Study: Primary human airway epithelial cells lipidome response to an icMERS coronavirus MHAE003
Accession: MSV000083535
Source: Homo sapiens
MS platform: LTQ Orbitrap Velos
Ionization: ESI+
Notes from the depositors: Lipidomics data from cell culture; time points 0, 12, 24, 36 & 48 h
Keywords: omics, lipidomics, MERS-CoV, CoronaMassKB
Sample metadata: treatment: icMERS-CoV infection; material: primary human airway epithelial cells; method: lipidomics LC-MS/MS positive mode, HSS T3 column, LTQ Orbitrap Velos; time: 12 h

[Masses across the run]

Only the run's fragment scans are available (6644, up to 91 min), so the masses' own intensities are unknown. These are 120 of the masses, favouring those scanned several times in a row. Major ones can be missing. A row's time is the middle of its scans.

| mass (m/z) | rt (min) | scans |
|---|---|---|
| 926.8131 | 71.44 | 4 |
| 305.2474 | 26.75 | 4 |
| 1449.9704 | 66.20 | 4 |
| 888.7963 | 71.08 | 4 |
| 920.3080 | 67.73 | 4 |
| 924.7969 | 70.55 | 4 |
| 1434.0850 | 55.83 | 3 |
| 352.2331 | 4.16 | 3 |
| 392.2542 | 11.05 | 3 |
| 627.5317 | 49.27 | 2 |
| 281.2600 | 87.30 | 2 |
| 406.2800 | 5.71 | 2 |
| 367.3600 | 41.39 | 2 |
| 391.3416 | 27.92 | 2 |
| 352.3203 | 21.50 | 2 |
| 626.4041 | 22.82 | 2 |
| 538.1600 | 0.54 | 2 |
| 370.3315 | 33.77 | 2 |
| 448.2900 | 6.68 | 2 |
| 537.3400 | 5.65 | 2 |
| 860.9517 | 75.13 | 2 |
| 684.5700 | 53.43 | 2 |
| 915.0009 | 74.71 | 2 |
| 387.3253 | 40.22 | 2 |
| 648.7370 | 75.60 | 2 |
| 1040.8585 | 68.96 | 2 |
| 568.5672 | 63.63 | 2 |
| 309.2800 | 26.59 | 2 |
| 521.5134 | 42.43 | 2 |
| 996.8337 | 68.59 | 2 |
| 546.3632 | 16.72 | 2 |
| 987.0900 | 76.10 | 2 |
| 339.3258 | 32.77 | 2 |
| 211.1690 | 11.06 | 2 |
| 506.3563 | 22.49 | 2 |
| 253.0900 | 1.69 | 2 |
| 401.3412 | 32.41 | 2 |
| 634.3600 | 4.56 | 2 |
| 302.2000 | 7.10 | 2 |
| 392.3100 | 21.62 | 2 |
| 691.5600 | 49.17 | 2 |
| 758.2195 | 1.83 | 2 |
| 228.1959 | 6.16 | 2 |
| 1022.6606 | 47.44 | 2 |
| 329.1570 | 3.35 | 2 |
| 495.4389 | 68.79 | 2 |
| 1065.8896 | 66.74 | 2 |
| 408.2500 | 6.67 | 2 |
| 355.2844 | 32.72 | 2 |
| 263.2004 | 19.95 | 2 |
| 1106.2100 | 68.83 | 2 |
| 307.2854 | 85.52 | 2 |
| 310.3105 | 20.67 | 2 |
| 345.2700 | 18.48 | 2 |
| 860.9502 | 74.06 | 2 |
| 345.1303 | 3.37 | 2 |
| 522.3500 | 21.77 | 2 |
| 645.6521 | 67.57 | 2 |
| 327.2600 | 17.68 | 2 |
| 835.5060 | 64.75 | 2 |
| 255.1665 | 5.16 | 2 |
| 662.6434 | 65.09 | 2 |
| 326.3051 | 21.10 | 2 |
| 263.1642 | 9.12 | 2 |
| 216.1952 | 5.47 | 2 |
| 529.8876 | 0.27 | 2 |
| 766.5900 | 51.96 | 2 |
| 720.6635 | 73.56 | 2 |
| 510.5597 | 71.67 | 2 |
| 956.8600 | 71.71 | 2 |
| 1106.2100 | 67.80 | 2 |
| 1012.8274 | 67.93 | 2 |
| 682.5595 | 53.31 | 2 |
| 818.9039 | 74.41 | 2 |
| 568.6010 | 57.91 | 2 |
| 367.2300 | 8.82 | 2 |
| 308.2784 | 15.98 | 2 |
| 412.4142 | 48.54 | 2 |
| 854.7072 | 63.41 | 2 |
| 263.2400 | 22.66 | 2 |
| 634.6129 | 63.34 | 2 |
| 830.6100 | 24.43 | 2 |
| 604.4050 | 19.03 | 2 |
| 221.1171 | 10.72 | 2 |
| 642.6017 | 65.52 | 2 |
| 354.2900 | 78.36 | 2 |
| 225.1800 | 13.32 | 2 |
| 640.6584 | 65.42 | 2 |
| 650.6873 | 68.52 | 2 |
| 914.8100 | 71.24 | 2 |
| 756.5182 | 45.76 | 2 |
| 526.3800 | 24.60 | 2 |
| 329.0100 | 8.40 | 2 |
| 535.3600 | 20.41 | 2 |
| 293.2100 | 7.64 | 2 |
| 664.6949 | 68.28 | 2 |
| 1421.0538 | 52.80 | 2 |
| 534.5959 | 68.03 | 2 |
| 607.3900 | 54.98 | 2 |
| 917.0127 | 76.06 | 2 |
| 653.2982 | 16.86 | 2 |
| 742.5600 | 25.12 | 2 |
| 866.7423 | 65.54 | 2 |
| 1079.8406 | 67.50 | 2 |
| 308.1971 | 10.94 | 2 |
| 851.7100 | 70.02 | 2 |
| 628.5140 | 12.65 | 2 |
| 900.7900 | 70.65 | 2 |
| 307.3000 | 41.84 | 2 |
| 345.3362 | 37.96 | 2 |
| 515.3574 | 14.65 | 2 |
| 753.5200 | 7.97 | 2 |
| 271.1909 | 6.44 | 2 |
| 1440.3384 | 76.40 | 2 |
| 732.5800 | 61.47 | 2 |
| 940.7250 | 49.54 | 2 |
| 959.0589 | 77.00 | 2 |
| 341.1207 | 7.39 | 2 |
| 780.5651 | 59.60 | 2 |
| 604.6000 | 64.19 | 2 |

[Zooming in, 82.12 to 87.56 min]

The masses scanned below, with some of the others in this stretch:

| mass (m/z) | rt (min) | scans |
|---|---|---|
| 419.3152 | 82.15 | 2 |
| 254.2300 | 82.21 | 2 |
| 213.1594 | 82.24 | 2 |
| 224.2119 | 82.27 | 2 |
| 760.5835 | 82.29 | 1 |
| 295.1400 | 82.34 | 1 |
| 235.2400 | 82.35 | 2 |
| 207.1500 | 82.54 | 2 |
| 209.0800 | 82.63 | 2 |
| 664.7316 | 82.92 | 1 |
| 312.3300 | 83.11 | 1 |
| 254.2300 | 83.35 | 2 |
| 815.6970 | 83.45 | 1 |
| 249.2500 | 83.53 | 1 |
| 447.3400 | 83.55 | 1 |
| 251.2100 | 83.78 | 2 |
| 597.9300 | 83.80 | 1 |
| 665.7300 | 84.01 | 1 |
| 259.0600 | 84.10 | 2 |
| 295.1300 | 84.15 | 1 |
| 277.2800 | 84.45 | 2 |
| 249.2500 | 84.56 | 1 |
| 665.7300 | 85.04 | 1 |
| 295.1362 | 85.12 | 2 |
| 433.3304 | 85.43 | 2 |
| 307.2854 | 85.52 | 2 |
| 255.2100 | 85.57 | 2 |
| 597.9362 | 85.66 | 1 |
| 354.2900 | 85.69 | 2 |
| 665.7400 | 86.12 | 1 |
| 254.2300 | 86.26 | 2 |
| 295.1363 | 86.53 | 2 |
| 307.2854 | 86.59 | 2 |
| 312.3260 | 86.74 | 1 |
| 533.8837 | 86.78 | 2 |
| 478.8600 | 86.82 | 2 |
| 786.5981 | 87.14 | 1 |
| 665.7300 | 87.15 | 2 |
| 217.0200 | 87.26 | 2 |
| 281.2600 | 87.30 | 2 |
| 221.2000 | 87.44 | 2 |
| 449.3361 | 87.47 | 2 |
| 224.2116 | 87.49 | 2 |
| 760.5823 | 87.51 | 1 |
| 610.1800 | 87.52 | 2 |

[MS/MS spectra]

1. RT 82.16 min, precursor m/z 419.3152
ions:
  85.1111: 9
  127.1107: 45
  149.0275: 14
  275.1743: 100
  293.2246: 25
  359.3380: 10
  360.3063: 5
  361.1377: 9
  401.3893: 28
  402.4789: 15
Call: Tentative composition C26H43O4+. A better scan would help confirm this. Much of the strong signal is not assigned to this ion.

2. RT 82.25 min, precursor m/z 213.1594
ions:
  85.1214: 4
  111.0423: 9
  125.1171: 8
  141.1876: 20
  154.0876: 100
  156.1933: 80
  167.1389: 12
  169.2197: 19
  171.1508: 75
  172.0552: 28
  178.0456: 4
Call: Tentative composition C11H21N2O2+. A better scan would help confirm this.

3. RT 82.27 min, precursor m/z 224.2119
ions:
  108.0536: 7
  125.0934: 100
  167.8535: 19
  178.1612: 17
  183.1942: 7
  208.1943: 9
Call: The ion is C13H26N3+. A better scan would help confirm this.

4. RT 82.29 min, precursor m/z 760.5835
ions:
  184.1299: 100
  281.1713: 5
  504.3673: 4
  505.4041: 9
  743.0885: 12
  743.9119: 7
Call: The ion is C42H83NO8P+. A better scan would help confirm this. Much of the strong signal is not assigned to this ion.

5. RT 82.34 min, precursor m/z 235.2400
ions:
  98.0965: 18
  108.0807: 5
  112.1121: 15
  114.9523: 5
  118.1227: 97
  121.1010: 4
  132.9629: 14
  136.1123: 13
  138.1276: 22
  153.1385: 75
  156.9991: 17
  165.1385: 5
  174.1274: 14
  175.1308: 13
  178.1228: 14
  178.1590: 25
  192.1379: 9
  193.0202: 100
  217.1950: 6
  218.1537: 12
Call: The ion at 118.1227 would be the monomer if this is a proton-bound dimer. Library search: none. Formula: undetermined. Small ions: 118.1227 C6H16NO+.

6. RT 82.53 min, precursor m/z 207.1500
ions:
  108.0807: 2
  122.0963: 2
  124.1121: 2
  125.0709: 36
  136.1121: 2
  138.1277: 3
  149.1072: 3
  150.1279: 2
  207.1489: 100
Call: C12H19N2O+; most likely C12H18N2O as [M+H]+. No structure assigned.
Peaks:
  108.0807 C7H10N+ (loss of C5H9NO)
  122.0963 C8H12N+ (loss of C4H7NO)
  124.1121 C8H14N+ (loss of C4H5NO)
  125.0709 C6H9N2O+ (loss of C6H10)
  136.1121 C9H14N+ (loss of C3H5NO)
  138.1277 C9H16N+ (loss of C3H3NO)
  149.1072 C9H13N2+ (loss of C3H6O)
  150.1279 C10H16N+ (loss of C2H3NO)
  207.1489 precursor

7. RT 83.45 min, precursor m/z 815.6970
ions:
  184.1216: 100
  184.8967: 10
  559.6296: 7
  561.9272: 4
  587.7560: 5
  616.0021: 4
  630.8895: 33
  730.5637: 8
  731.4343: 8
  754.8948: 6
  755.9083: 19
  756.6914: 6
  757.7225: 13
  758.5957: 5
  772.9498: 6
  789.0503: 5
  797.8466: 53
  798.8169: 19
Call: A weak lead: SM 42:1;O2, C47H96N2O6P, [M]+.

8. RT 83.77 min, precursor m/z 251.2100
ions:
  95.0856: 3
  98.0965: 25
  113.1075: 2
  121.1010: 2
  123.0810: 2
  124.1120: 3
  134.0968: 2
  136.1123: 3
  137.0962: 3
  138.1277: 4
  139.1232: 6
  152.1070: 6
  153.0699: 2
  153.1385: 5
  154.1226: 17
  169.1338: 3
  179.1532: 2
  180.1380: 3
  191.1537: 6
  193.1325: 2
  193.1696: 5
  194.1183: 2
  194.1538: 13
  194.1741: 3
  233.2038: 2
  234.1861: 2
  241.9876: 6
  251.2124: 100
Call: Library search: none. Tentative formulas, best first: C15H27N2O+ 0.64. Top candidate: [M+H]+ of C15H26N2O. Assuming C15H27N2O+: fragment formulas: 234.1861 C15H24NO+, 194.1538 C12H20NO+, 193.1696 C12H21N2+, 193.1325 C11H17N2O+, 191.1537 C12H19N2+, 180.1380 C11H18NO+, 179.1532 C11H19N2+, 169.1338 C9H17N2O+, 154.1226 C9H16NO+, 153.1385 C9H17N2+, 152.1070 C9H14NO+, 139.1232 C8H15N2+, 138.1277 C9H16N+, 137.0962 C9H13O+, 136.1123 C9H14N+, 134.0968 C9H12N+, 124.1120 C8H14N+, 123.0810 C8H11O+, 121.1010 C9H13+, 113.1075 C6H13N2+, 98.0965 C6H12N+, 95.0856 C7H11+.

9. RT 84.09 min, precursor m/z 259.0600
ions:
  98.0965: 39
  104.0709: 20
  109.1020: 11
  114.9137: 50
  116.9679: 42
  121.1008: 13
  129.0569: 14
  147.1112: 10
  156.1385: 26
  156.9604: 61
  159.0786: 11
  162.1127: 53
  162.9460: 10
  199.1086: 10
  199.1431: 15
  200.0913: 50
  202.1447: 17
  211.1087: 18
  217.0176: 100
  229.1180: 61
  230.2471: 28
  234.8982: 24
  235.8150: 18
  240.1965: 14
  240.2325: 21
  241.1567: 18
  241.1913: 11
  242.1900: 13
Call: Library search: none. Formula: undetermined. Small ions: 104.0709 C4H10NO2+, 98.0965 C6H12N+.

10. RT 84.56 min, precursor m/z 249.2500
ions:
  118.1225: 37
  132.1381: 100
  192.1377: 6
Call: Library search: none. Formula: undetermined.

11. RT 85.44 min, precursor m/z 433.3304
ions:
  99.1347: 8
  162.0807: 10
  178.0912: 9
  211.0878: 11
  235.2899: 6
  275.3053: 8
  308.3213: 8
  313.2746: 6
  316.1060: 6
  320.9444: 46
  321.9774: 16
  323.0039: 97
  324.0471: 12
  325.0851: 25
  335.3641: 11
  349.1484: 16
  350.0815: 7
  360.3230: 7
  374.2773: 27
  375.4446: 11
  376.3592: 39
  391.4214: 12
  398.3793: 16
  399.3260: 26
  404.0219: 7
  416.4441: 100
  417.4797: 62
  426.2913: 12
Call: Tentative composition C27H45O4+. Much of the strong signal is not assigned to this ion.

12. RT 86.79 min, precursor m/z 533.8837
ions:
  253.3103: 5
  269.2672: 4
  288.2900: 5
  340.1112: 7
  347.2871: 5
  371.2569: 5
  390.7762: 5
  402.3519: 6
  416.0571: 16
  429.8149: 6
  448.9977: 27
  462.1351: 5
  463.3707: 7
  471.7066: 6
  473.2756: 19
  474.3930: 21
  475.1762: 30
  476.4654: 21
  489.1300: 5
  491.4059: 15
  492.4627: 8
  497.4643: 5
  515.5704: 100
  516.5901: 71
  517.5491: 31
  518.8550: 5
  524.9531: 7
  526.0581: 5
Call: Reads as inorganic or metal-containing ion. A better scan would help confirm this.

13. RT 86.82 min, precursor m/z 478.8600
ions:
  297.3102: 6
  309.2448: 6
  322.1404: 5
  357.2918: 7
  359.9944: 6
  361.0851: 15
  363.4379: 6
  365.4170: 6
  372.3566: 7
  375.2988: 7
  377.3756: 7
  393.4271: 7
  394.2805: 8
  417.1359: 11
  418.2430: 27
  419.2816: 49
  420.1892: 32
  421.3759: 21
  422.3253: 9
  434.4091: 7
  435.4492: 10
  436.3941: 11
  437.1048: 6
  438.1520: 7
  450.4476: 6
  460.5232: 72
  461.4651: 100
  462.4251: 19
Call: Reads as inorganic or metal-containing ion. A better scan would help confirm this.

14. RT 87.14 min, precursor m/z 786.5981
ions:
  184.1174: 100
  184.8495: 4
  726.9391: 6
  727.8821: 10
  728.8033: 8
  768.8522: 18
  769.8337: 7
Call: Tentative composition C44H85NO8P+. Much of the strong signal is not assigned to this ion.

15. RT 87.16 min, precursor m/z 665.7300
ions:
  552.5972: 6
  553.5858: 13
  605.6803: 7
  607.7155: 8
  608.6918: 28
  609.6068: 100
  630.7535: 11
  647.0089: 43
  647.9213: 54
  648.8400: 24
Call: Reads as inorganic or metal-containing ion.

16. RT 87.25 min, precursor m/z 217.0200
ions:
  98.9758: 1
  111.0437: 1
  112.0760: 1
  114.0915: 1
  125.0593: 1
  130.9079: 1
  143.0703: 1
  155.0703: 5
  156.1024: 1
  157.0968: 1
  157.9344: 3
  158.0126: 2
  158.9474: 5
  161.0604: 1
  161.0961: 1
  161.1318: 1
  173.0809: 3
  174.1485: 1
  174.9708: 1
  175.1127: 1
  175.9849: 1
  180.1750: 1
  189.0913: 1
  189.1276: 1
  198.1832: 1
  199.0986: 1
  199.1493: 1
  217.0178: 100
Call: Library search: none. Formula: undetermined.

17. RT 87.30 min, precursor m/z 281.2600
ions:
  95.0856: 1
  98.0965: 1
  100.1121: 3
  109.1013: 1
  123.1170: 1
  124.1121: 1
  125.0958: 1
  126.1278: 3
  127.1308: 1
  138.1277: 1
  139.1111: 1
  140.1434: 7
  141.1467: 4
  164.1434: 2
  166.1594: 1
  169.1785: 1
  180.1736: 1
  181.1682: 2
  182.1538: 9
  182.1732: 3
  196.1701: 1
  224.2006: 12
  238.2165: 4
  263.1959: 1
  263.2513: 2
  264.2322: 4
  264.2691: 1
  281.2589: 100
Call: C17H33N2O+; most likely C17H32N2O as [M+H]+. No structure assigned.
Peaks:
  95.0856 C7H11+
  98.0965 C6H12N+
  100.1121 C6H14N+
  109.1013 C8H13+
  123.1170 C9H15+
  124.1121 C8H14N+
  125.0958 C8H13O+
  126.1278 C8H16N+
  138.1277 C9H16N+
  139.1111 C9H15O+
  140.1434 C9H18N+
  164.1434 C11H18N+
  166.1594 C11H20N+
  180.1736 C12H22N+
  182.1538 C11H20NO+ (loss of C6H13N)
  196.1701 C12H22NO+ (loss of C5H11N)
  224.2006 C14H26NO+ (loss of C3H7N)
  238.2165 C15H28NO+ (loss of C2H5N)
  264.2322 C17H30NO+ (loss of NH3)
  281.2589 precursor

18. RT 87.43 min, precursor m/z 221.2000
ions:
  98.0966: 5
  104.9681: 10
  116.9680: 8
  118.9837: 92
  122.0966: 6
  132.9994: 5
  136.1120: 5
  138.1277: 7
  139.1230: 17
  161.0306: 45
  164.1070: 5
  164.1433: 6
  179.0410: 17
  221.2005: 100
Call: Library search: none. Formula: undetermined. Small ions: 164.1433 C11H18N+, 139.1230 C8H15N2+, 138.1277 C9H16N+, 136.1120 C9H14N+, 122.0966 C8H12N+, 98.0966 C6H12N+.

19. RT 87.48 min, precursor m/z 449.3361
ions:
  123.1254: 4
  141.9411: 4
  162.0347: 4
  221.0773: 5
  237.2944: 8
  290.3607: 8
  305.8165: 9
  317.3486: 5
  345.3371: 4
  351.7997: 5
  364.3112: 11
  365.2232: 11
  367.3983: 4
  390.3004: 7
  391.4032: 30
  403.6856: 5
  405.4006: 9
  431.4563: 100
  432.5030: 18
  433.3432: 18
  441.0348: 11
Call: Tentative composition C26H45N2O4+. A better scan would help confirm this.

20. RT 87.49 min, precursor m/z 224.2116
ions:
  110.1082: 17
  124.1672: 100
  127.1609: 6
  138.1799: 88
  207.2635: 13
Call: The ion is C13H26N3+. A better scan would help confirm this. Much of the strong signal is not assigned to this ion.

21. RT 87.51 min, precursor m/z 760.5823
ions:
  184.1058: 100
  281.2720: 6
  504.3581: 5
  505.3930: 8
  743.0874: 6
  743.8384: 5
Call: Tentative composition C42H83NO8P+. A better scan would help confirm this. Much of the strong signal is not assigned to this ion.

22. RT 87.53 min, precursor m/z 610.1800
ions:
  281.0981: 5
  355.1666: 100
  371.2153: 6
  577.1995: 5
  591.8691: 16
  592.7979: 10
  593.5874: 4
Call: Reads as siloxane background ion. A better scan would help confirm this.

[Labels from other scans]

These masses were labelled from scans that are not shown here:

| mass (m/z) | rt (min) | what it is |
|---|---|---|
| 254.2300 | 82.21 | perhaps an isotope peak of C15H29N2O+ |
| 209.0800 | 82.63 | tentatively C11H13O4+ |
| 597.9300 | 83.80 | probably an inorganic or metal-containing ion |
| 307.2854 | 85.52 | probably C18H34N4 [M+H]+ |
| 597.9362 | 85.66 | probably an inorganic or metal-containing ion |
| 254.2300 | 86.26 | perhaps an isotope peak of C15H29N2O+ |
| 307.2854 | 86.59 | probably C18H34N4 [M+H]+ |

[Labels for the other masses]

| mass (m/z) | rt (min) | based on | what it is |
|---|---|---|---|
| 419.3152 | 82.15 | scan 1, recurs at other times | tentatively C26H43O4+ (the spectrum may be mixed) (perhaps background, or a peak's tail) |
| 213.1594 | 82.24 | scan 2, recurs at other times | tentatively C11H21N2O2+ (perhaps background, or a peak's tail) |
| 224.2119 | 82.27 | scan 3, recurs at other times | probably C13H26N3+ (perhaps background, or a peak's tail) |
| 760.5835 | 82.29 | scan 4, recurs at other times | probably C42H83NO8P+ (the spectrum may be mixed) (perhaps background, or a peak's tail) |
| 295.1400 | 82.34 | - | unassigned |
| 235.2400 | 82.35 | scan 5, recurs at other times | unassigned (perhaps background, or a peak's tail) |
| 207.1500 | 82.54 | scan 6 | probably C12H18N2O [M+H]+ |
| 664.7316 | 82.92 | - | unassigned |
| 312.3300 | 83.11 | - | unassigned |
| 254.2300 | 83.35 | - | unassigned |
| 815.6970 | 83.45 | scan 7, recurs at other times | tentatively SM 42:1;O2, C47H96N2O6P [M]+ (perhaps background, or a peak's tail) |
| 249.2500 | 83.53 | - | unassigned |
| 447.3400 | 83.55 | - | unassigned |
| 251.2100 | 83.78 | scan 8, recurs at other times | unassigned (perhaps background, or a peak's tail) |
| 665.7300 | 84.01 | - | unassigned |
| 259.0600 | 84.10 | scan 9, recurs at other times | unassigned (perhaps background, or a peak's tail) |
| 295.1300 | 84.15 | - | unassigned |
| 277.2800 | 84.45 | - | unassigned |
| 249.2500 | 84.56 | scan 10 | unassigned |
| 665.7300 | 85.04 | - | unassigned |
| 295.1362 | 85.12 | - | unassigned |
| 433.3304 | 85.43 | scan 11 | tentatively C27H45O4+ (the spectrum may be mixed) |
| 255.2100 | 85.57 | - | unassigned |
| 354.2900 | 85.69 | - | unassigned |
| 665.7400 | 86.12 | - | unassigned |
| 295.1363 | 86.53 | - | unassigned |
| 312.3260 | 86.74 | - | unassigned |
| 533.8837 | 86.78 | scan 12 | probably an inorganic or metal-containing ion |
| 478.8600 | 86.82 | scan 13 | probably an inorganic or metal-containing ion |
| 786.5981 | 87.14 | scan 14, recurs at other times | tentatively C44H85NO8P+ (the spectrum may be mixed) (perhaps background, or a peak's tail) |
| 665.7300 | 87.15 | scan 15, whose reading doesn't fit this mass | unassigned |
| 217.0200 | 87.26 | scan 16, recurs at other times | unassigned (perhaps background, or a peak's tail) |
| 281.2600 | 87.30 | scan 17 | probably C17H32N2O [M+H]+ |
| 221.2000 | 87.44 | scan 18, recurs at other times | unassigned (perhaps background, or a peak's tail) |
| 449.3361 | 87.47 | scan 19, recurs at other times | tentatively C26H45N2O4+ (perhaps background, or a peak's tail) |
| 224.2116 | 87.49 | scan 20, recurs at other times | probably C13H26N3+ (the spectrum may be mixed) (perhaps background, or a peak's tail) |
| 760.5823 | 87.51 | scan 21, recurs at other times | tentatively C42H83NO8P+ (the spectrum may be mixed) (perhaps background, or a peak's tail) |
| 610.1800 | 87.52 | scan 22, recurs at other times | probably a siloxane background ion (perhaps background, or a peak's tail) |